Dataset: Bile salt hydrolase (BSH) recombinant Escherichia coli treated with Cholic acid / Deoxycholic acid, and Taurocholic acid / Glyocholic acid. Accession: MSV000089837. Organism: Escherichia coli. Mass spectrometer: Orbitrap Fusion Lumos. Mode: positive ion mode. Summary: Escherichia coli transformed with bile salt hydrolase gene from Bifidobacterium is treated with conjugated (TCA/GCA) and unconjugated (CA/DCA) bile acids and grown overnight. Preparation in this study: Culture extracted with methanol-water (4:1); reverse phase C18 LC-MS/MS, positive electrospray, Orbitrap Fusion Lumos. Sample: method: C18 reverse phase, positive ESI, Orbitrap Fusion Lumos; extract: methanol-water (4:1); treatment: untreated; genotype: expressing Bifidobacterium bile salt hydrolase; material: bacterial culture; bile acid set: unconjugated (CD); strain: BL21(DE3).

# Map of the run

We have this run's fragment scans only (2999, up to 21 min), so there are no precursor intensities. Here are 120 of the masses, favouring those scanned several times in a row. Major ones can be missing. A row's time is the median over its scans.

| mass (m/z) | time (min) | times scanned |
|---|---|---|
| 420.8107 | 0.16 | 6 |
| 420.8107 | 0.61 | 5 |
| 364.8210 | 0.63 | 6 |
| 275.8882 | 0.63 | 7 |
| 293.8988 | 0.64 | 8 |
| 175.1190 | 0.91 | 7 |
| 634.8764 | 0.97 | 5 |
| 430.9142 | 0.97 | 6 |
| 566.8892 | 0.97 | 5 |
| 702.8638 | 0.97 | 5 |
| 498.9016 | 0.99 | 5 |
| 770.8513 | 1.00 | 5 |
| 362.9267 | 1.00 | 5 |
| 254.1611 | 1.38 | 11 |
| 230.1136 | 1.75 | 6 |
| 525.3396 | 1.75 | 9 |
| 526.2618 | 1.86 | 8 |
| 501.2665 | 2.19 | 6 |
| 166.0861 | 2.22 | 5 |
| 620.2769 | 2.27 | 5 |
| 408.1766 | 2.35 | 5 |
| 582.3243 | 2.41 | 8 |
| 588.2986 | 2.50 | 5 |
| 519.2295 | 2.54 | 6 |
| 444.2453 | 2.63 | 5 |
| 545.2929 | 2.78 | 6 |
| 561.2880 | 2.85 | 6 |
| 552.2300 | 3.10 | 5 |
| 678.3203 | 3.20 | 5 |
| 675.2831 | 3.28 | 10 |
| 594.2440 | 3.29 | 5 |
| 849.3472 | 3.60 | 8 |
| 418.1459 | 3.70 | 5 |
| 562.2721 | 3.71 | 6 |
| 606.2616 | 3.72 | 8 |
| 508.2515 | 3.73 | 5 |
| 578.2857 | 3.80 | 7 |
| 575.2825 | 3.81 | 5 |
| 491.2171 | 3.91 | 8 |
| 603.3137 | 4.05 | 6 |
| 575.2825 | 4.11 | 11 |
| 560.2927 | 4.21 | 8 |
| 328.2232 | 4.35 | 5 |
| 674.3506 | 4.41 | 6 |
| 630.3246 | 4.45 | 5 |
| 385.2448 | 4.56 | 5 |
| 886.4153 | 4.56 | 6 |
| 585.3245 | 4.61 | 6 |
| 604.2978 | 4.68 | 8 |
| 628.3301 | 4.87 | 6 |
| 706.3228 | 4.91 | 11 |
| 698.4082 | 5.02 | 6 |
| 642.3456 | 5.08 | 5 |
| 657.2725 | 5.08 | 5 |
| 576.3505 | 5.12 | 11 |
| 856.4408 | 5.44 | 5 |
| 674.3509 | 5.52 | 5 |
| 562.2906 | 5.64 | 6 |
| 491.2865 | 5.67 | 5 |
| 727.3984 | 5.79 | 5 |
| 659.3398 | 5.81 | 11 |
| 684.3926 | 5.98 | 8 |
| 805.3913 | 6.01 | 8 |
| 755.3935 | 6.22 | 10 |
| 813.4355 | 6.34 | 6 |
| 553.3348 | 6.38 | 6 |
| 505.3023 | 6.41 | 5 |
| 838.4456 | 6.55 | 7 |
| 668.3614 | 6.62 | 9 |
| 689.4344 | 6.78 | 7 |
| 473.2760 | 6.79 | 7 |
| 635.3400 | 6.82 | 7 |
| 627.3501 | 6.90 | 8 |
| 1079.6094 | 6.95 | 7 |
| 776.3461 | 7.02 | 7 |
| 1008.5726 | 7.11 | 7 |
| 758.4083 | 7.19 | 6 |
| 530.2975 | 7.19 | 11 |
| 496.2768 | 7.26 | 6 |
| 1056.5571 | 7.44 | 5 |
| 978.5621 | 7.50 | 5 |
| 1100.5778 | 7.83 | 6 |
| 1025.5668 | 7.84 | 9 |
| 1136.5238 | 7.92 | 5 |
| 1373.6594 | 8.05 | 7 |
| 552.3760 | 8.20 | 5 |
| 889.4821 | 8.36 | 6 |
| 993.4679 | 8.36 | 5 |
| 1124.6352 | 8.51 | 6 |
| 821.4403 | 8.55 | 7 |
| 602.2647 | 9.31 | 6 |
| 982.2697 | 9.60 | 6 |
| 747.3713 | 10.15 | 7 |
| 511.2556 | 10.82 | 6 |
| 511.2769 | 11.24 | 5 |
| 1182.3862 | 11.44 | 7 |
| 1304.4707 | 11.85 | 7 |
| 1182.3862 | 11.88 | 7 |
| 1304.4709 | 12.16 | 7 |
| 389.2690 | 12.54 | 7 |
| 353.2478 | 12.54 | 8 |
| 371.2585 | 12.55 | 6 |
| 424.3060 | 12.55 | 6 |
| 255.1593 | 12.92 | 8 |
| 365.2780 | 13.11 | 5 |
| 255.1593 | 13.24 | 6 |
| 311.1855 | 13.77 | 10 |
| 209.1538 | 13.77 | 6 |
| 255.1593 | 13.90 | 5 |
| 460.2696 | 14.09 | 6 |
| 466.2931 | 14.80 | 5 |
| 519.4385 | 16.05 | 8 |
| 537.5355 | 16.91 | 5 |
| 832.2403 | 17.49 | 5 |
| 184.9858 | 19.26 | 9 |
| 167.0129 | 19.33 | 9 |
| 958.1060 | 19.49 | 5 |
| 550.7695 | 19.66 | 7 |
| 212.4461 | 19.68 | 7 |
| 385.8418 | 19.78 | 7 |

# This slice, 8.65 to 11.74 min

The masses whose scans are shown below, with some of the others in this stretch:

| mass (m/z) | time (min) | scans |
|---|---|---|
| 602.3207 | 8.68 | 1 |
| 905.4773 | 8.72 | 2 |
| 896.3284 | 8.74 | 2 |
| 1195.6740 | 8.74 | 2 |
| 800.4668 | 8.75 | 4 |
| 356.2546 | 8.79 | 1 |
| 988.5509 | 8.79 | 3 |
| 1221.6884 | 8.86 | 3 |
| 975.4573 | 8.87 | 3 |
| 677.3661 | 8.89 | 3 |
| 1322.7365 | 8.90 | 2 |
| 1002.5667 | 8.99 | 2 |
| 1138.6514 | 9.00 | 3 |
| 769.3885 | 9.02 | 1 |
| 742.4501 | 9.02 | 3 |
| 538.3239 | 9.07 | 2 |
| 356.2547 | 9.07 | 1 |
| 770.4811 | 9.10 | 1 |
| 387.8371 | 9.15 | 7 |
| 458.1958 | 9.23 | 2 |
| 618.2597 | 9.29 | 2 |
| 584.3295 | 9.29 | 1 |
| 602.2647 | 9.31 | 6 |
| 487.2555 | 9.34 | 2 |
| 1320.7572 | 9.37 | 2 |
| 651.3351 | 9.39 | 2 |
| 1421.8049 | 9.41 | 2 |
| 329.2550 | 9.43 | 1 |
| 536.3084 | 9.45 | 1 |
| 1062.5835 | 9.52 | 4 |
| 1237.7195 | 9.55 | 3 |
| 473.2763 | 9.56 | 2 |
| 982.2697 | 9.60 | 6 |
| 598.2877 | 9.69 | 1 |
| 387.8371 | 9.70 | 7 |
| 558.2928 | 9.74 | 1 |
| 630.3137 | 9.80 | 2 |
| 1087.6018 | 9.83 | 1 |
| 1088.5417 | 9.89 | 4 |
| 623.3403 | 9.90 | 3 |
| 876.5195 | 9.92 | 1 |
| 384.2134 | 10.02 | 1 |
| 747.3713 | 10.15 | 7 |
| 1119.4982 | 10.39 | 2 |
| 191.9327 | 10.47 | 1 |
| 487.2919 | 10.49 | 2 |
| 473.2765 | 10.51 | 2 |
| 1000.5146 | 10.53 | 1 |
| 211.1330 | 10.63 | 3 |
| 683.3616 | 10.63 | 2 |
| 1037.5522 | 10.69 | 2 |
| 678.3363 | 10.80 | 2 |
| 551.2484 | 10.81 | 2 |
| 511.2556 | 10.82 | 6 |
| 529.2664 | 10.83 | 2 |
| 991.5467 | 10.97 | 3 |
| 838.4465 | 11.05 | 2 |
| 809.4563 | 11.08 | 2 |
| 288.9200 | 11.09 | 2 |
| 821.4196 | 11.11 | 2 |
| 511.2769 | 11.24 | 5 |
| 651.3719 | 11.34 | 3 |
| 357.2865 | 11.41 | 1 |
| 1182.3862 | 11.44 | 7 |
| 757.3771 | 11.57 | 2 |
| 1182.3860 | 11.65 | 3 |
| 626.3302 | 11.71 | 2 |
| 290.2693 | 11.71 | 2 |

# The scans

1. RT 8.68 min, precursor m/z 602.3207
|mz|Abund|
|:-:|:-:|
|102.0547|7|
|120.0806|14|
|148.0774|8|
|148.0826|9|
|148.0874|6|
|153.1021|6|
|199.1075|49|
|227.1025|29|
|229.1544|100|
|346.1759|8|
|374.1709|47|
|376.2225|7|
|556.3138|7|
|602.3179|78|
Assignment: C30H44N5O8+; most likely C30H43N5O8 as [M+H]+. No structure assigned.
Chance of each structure for C30H43N5O8 [M+H]+:
CCC(C)C(NC(=O)C1CCCN1C(=O)C(Cc1ccccc1)NC(=O)C1CCCN1C(=O)C(N)CCC(=O)O)C(=O)O (in silico): 0.09
CC(C)CC(NC(=O)C1CCCN1C(=O)C(Cc1ccccc1)NC(=O)C1CCCN1C(=O)C(N)CCC(=O)O)C(=O)O (in silico): 0.04
none of these: 0.87
Assigned peaks:
102.0547 C4H8NO2+
120.0806 C8H10N+
153.1021 C8H13N2O+
199.1075 C9H15N2O3+
227.1025 C10H15N2O4+
229.1544 C11H21N2O3+
346.1759 C18H24N3O4+
374.1709 C19H24N3O5+
376.2225 C20H30N3O4+
556.3138 C29H42N5O6+ loss of CH2O2
602.3179 C30H44N5O8+ precursor

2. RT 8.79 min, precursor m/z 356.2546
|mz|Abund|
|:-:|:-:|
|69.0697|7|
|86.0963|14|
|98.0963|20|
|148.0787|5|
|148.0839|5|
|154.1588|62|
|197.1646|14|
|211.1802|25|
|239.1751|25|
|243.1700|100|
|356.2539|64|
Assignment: C18H34N3O4+; most likely C18H33N3O4 as [M+H]+. No structure assigned. Class: Carboxylic acids and derivatives.
Assigned peaks:
69.0697 C5H9+
86.0963 C5H12N+
98.0963 C6H12N+
154.1588 C10H20N+
197.1646 C11H21N2O+ loss of C7H13NO3
211.1802 C12H23N2O+ loss of C6H11NO3
239.1751 C13H23N2O2+ loss of C5H11NO2
243.1700 C12H23N2O3+ loss of C6H11NO
356.2539 C18H34N3O4+ precursor

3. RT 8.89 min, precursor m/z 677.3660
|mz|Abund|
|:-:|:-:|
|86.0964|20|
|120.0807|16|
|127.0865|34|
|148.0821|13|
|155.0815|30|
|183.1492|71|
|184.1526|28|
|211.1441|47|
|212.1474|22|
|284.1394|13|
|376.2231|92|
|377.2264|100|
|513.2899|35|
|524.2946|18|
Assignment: C36H49N6O7+; most likely C36H48N6O7 as [M+H]+. No structure assigned. Class: Polypeptides.
Assigned peaks:
86.0964 C5H12N+
120.0807 C8H10N+
127.0865 C6H11N2O+
155.0815 C7H11N2O2+
183.1492 C10H19N2O+
211.1441 C11H19N2O2+
284.1394 C16H18N3O2+
376.2231 C20H30N3O4+
377.2264 C29H29+
524.2946 C24H40N6O7+•

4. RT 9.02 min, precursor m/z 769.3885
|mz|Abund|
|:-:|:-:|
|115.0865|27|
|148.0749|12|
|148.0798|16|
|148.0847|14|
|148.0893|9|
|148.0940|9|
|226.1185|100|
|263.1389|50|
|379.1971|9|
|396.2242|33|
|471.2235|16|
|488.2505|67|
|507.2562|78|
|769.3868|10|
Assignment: By mass alone: 115.0865 C5H11N2O+.

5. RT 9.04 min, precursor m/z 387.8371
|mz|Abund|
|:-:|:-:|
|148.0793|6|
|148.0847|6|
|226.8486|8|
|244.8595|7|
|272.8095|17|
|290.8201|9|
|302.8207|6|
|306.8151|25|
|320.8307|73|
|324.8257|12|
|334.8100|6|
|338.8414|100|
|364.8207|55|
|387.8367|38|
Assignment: Likely inorganic or metal-containing ion.

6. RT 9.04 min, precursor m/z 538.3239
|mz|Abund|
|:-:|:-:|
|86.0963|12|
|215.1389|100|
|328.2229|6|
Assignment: C26H44N5O7+; most likely C26H43N5O7 as [M+H]+. No structure assigned.
Assigned peaks:
86.0963 C5H12N+
215.1389 C10H19N2O3+
328.2229 C16H30N3O4+

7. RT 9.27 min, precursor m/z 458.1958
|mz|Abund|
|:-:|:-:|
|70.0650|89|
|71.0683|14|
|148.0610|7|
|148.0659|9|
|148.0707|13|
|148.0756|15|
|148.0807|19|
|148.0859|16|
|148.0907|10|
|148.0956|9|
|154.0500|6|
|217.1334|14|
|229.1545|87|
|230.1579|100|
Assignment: C20H32N3O7S+; most likely C20H31N3O7S as [M+H]+. No structure assigned. Class: Carboxylic acids and derivatives. This scan alone may not settle the call.
Assigned peaks:
70.0650 C4H8N+
154.0500 C7H8NO3+
217.1334 C13H17N2O+
229.1545 C11H21N2O3+
230.1579 C12H24NOS+

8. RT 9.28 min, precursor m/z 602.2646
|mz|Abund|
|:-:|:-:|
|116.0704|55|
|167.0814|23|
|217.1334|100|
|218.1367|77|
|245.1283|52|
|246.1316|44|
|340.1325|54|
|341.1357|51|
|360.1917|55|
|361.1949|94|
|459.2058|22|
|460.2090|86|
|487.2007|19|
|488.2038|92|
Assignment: C29H40N5O7S+; most likely C29H39N5O7S as [M+H]+. No structure assigned.
Chance of each structure for C29H39N5O7S [M+H]+:
CSCCC(NC(=O)C1CCC(=O)N1)C(=O)N1CCCC1C(=O)NC(Cc1ccccc1)C(=O)N1CCCC1C(=O)O (in silico): 0.16
none of these: 0.84
Assigned peaks:
116.0704 C5H10NO2+
167.0814 C8H11N2O2+
217.1334 C13H17N2O+
245.1283 C14H17N2O2+
340.1325 C15H22N3O4S+
459.2058 C23H31N4O4S+ loss of C6H9NO3
460.2090 C26H28N4O4+•
487.2007 C24H31N4O5S+ loss of C5H9NO2
488.2038 C27H28N4O5+•

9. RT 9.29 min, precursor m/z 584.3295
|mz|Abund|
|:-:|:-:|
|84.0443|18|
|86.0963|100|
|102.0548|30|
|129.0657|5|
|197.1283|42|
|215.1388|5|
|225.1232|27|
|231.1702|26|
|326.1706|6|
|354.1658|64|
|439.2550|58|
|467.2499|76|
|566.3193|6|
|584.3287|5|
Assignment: C27H46N5O9+; most likely C27H45N5O9 as [M+H]+. No structure assigned. Class: Polypeptides.
Assigned peaks:
84.0443 C4H6NO+
86.0963 C5H12N+
102.0548 C4H8NO2+
129.0657 C5H9N2O2+
197.1283 C10H17N2O2+
215.1388 C10H19N2O3+
225.1232 C11H17N2O3+
231.1702 C11H23N2O3+
326.1706 C15H24N3O5+
354.1658 C16H24N3O6+
439.2550 C21H35N4O6+ loss of C6H11NO3
467.2499 C22H35N4O7+ loss of C5H11NO2
566.3193 C27H44N5O8+ loss of H2O
584.3287 C27H46N5O9+ precursor

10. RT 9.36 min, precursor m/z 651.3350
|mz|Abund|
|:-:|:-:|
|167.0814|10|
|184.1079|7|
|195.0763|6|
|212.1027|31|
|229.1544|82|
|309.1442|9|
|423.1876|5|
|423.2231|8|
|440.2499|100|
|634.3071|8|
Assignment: C30H47N6O10+; most likely C30H46N6O10 as [M+H]+. No structure assigned.
Assigned peaks:
167.0814 C8H11N2O2+
184.1079 C8H14N3O2+
195.0763 C9H11N2O3+
212.1027 C9H14N3O3+
229.1544 C11H21N2O3+
309.1442 C15H21N2O5+
423.1876 C19H27N4O7+
440.2499 C20H34N5O6+
634.3071 C30H44N5O10+ loss of NH3

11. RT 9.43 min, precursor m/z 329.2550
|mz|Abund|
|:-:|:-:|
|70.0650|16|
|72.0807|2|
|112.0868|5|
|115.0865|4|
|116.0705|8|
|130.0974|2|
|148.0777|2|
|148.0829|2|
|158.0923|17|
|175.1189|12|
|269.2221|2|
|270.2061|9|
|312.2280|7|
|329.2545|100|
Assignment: Neutral formula C16H32N4O3 ([M+H]+); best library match C10:0 N-Acyl Arginine, SMILES CCCCCCCCCC(=O)NC(CCCN=C(N)N)C(=O)O.
Assigned peaks:
70.0650 C4H8N+
72.0807 C4H10N+
112.0868 C5H10N3+
115.0865 C5H11N2O+
116.0705 C5H10NO2+
130.0974 C5H12N3O+ loss of C11H21NO2
158.0923 C6H12N3O2+ from *C(CCCN=C(N)N)C(=O)O
175.1189 C6H15N4O2+ from *NC(CCCN=C(N)N)C(=O)O
269.2221 C15H29N2O2+ loss of CH4N2O
270.2061 C15H28NO3+ from *CCCC(NC(=O)CCCCCCCCC)C(=O)O
312.2280 C16H30N3O3+ loss of NH3
329.2545 C16H33N4O3+ precursor

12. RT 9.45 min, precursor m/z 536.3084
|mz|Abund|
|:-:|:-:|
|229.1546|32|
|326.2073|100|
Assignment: C26H42N5O7+; most likely C26H41N5O7 as [M+H]+. No structure assigned. Class: Polypeptides.
Chance of each structure for C26H41N5O7 [M+H]+:
CCC(C)C(NC(=O)C1CCCN1C(=O)C1CCCN1C(=O)C(NC(=O)C1CCC(=O)N1)C(C)C)C(=O)O (in silico): 0.10
CC(C)CC(NC(=O)C1CCCN1C(=O)C1CCCN1C(=O)C(NC(=O)C1CCC(=O)N1)C(C)C)C(=O)O (in silico): 0.06
none of these: 0.84
Assigned peaks:
229.1546 C11H21N2O3+
326.2073 C16H28N3O4+

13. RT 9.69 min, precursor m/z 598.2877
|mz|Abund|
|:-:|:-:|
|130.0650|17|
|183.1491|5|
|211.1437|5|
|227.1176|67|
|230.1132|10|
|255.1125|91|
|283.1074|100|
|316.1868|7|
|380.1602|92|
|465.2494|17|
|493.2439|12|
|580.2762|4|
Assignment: C30H40N5O8+; most likely C30H39N5O8 as [M+H]+. No structure assigned.
Assigned peaks:
130.0650 C9H8N+
183.1491 C10H19N2O+
211.1437 C11H19N2O2+
227.1176 C14H15N2O+
230.1132 C9H16N3O4+
255.1125 C15H15N2O2+
283.1074 C16H15N2O3+
316.1868 C14H26N3O5+
380.1602 C21H22N3O4+
465.2494 C26H33N4O4+ loss of C4H7NO4
493.2439 C27H33N4O5+ loss of C3H7NO3
580.2762 C30H38N5O7+ loss of H2O

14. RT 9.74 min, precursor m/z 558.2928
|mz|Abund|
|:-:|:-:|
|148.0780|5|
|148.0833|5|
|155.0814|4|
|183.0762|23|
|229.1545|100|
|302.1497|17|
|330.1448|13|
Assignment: C28H40N5O7+; most likely C28H39N5O7 as [M+H]+. No structure assigned. Class: Polypeptides.
Chance of each structure for C28H39N5O7 [M+H]+:
CCC(C)C(NC(=O)C1CCCN1C(=O)C(Cc1ccccc1)NC(=O)C(C)NC(=O)C1CCC(=O)N1)C(=O)O (in silico): 0.10
CC(C)CC(NC(=O)C1CCCN1C(=O)C(Cc1ccccc1)NC(=O)C(C)NC(=O)C1CCC(=O)N1)C(=O)O (in silico): 0.06
none of these: 0.84
Assigned peaks:
155.0814 C7H11N2O2+
183.0762 C8H11N2O3+
229.1545 C11H21N2O3+
302.1497 C16H20N3O3+
330.1448 C17H20N3O4+

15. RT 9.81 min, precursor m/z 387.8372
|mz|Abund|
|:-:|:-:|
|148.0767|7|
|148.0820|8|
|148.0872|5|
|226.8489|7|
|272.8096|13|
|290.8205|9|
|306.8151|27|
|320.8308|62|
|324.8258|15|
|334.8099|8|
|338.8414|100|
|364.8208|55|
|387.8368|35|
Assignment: Likely inorganic or metal-containing ion.

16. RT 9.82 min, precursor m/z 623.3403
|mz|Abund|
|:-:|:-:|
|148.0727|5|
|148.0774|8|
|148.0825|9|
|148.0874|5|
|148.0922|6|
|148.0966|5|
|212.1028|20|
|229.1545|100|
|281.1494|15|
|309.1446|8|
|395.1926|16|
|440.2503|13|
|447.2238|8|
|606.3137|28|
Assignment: C29H47N6O9+; most likely C29H46N6O9 as [M+H]+. No structure assigned.
Assigned peaks:
212.1028 C9H14N3O3+
229.1545 C11H21N2O3+
281.1494 C14H21N2O4+
395.1926 C18H27N4O6+
440.2503 C20H34N5O6+ loss of C9H13NO3
447.2238 C22H31N4O6+ loss of C7H16N2O3
606.3137 C29H44N5O9+ loss of NH3

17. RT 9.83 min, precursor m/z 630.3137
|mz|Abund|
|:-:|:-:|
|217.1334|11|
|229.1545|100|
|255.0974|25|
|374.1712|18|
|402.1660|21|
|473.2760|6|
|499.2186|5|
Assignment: C31H44N5O9+; most likely C31H43N5O9 as [M+H]+. No structure assigned.
Assigned peaks:
217.1334 C13H17N2O+
229.1545 C11H21N2O3+
255.0974 C11H15N2O5+
374.1712 C19H24N3O5+
402.1660 C20H24N3O6+
473.2760 C25H37N4O5+ loss of C6H7NO4
499.2186 C25H31N4O7+ loss of C6H13NO2

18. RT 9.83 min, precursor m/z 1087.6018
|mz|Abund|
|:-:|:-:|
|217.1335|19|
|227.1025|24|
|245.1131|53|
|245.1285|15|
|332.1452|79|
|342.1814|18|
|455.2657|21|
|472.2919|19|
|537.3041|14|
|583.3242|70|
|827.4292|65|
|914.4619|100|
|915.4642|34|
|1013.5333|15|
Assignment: No confident match or formula.

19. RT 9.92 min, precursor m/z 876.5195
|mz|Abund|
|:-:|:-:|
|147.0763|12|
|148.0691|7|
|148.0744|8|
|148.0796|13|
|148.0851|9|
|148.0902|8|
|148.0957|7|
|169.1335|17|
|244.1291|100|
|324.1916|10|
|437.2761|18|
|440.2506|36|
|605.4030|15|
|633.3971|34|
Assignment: By mass alone: 169.1335 C9H17N2O+, 147.0763 C5H11N2O3+.

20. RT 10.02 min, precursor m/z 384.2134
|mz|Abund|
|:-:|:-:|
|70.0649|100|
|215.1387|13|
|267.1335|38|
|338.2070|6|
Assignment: C18H30N3O6+; most likely C18H29N3O6 as [M+H]+. No structure assigned.
Assigned peaks:
70.0649 C4H8N+
215.1387 C10H19N2O3+ loss of C8H11NO3
267.1335 C13H19N2O4+ loss of C5H11NO2
338.2070 C17H28N3O4+ loss of CH2O2

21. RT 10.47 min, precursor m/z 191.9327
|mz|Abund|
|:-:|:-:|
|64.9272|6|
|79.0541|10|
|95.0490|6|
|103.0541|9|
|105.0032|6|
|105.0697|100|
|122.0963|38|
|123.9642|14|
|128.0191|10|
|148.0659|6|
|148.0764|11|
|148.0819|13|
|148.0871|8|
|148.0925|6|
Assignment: Unassigned.

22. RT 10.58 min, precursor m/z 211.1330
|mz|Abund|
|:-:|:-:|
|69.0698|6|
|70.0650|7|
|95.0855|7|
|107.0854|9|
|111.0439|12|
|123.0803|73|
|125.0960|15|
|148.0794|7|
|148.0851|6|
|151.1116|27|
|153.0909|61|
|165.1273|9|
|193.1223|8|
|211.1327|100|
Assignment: Composition C12H19O3+; not identified further.
Assigned peaks:
69.0698 C5H9+ loss of C7H10O3
95.0855 C7H11+ loss of C5H8O3
107.0854 C8H11+ loss of C4H8O3
111.0439 C6H7O2+ loss of C6H12O
123.0803 C8H11O+ loss of C4H8O2
125.0960 C8H13O+ loss of C4H6O2
151.1116 C10H15O+ loss of C2H4O2
153.0909 C9H13O2+ loss of C3H6O
165.1273 C11H17O+ loss of CH2O2
193.1223 C12H17O2+ loss of H2O
211.1327 C12H19O3+ precursor

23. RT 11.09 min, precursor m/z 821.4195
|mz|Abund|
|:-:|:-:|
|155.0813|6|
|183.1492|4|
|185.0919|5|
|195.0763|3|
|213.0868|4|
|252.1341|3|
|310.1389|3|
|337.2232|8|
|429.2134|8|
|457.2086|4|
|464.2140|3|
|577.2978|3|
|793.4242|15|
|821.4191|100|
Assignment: C41H57N8O10+; most likely C41H56N8O10 as [M+H]+. No structure assigned.
Assigned peaks:
155.0813 C7H11N2O2+
183.1492 C10H19N2O+
185.0919 C8H13N2O3+
195.0763 C9H11N2O3+
213.0868 C9H13N2O4+
252.1341 C12H18N3O3+
310.1389 C14H20N3O5+
337.2232 C17H29N4O3+
464.2140 C21H30N5O7+
577.2978 C27H41N6O8+
793.4242 C40H57N8O9+ loss of CO
821.4191 C41H57N8O10+ precursor

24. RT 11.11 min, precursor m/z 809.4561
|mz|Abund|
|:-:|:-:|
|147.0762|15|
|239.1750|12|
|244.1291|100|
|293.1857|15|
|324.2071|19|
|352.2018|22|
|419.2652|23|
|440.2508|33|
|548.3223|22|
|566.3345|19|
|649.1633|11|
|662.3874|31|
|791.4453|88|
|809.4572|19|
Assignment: Losses from the precursor: H2O to 791.4453. By mass alone: 147.0762 C5H11N2O3+.

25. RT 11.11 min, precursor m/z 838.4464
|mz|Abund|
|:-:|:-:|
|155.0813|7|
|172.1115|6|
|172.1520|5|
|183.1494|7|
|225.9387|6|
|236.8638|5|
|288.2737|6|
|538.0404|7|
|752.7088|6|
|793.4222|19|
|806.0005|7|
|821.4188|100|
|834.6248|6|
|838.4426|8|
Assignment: Appears at about the same time as scan 23, and together they fit one molecule, C41H56N8O10, as [M+H]+ there and [M+NH4]+ here. That would make the ion C41H60N9O10+.
Assigned peaks:
155.0813 C7H11N2O2+
172.1115 C12H14N+
183.1494 C10H19N2O+
793.4222 C40H57N8O9+ loss of CH3NO
821.4188 C41H57N8O10+ loss of NH3
838.4426 C41H60N9O10+ precursor

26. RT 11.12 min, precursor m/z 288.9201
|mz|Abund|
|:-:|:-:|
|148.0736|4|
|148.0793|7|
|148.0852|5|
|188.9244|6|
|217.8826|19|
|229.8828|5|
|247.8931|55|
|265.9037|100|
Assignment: Likely inorganic or metal-containing ion.

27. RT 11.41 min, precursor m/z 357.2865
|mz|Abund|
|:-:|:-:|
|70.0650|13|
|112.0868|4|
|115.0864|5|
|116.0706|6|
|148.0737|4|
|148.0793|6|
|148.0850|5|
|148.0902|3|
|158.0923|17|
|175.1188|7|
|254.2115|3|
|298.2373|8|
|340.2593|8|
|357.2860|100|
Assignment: C18H37N4O3+; most likely C18H36N4O3 as [M+H]+. No structure assigned.
Chance of each structure for C18H36N4O3 [M+H]+:
Arg-C12:0, CCCCCCCCCCCC(=O)NC(CCCNC(=N)N)C(=O)O: 0.13
none of these: 0.87
Assigned peaks:
70.0650 C4H8N+
112.0868 C5H10N3+
115.0864 C5H11N2O+
116.0706 C5H10NO2+
158.0923 C6H12N3O2+ loss of C12H25NO
175.1188 C6H15N4O2+ loss of C12H22O
254.2115 C15H28NO2+ loss of C3H9N3O
298.2373 C17H32NO3+ loss of CH5N3
340.2593 C18H34N3O3+ loss of NH3
357.2860 C18H37N4O3+ precursor

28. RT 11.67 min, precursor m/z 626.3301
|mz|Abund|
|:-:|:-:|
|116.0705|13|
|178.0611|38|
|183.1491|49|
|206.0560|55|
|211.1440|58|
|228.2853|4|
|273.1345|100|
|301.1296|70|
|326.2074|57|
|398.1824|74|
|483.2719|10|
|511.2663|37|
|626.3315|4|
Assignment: C31H44N7O7+; most likely C31H43N7O7 as [M+H]+. No structure assigned. Class: Carboxylic acids and derivatives.
Assigned peaks:
116.0705 C5H10NO2+
178.0611 C8H8N3O2+
183.1491 C10H19N2O+
206.0560 C9H8N3O3+
211.1440 C11H19N2O2+
273.1345 C14H17N4O2+
301.1296 C15H17N4O3+
398.1824 C20H24N5O4+
511.2663 C26H35N6O5+ loss of C5H9NO2
626.3315 C31H44N7O7+ precursor

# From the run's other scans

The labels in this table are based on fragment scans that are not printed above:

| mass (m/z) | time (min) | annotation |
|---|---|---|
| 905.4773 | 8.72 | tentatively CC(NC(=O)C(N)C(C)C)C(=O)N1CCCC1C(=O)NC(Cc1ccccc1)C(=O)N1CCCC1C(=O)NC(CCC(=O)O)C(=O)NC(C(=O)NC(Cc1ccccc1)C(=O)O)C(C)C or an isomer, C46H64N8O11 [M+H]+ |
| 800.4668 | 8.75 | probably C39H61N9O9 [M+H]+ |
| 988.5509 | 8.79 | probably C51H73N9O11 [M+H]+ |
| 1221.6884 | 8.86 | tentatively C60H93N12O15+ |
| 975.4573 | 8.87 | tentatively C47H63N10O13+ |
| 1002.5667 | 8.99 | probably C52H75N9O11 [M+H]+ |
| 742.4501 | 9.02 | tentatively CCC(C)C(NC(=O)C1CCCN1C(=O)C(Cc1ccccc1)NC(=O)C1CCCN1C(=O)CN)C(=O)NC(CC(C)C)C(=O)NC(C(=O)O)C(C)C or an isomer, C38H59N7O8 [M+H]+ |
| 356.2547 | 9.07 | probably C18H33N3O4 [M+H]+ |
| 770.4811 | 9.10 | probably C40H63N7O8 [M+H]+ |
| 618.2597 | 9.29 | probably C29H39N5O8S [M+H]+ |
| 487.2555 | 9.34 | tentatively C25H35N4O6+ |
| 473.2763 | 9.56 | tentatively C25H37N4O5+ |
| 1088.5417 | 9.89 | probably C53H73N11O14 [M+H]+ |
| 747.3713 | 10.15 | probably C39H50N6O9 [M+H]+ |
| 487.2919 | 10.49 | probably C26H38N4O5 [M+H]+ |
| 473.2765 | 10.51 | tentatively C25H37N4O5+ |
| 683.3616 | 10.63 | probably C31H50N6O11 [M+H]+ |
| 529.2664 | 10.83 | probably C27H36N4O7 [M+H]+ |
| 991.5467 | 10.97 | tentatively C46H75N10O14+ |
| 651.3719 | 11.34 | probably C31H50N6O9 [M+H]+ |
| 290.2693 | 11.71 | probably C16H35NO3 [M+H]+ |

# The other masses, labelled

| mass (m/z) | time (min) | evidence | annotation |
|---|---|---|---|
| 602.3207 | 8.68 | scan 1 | probably C30H43N5O8 [M+H]+ |
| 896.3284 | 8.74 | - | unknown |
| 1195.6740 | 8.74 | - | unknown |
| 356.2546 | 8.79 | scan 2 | probably C18H33N3O4 [M+H]+ |
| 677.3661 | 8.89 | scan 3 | probably C36H48N6O7 [M+H]+ |
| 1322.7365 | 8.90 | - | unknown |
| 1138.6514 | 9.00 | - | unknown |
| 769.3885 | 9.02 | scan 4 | unknown |
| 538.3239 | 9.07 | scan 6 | probably C26H43N5O7 [M+H]+ |
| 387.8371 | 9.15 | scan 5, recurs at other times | probably an inorganic or metal-containing ion (perhaps background, or a peak's tail) |
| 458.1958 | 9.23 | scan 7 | probably C20H31N3O7S [M+H]+ |
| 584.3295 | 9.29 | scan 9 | probably C27H45N5O9 [M+H]+ |
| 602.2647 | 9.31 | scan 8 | probably C29H39N5O7S [M+H]+ |
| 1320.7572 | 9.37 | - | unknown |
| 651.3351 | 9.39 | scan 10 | probably C30H46N6O10 [M+H]+ |
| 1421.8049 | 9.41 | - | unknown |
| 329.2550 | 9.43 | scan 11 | putatively C10:0 N-Acyl Arginine, C16H32N4O3 [M+H]+ |
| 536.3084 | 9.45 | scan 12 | probably C26H41N5O7 [M+H]+ |
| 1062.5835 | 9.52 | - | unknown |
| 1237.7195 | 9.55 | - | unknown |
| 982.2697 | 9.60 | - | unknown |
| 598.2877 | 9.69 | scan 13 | probably C30H39N5O8 [M+H]+ |
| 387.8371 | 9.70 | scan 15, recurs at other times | probably an inorganic or metal-containing ion (perhaps background, or a peak's tail) |
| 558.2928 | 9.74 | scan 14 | probably C28H39N5O7 [M+H]+ |
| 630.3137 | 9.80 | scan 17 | probably C31H43N5O9 [M+H]+ |
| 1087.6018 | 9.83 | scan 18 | unknown |
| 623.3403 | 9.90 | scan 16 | probably C29H46N6O9 [M+H]+ |
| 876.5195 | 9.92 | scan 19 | unknown |
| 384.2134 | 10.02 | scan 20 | probably C18H29N3O6 [M+H]+ |
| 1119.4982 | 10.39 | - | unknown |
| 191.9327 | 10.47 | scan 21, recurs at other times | unknown (perhaps background, or a peak's tail) |
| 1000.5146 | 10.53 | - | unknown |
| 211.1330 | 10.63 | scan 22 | C12H19O3+ |
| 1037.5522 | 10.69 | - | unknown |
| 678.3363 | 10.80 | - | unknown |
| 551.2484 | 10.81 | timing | probably [M+Na]+ of the molecule that gives 529.2664 (C27H36N4O7) |
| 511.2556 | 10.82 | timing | probably [M+H-H2O]+ of the molecule that gives 529.2664 (C27H36N4O7) |
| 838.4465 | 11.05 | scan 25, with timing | probably [M+NH4]+ of the molecule that gives 821.4196 (C41H56N8O10) |
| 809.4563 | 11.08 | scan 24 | unknown |
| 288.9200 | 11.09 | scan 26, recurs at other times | probably an inorganic or metal-containing ion (perhaps background, or a peak's tail) |
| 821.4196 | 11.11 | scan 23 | probably C41H56N8O10 [M+H]+ |
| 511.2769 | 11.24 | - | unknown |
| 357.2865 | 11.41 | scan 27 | probably C18H36N4O3 [M+H]+ |
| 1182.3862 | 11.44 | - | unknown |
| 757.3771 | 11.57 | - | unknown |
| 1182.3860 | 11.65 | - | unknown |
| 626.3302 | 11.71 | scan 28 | probably C31H43N7O7 [M+H]+ |

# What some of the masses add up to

- At 10.83 min, 3 masses probably come from one molecule, C27H36N4O7: 529.2664 [M+H]+, 551.2484 [M+Na]+ and 511.2556 [M+H-H2O]+.
- At 11.11 min, 2 masses probably come from one molecule, C41H56N8O10: 821.4196 [M+H]+ and 838.4465 [M+NH4]+.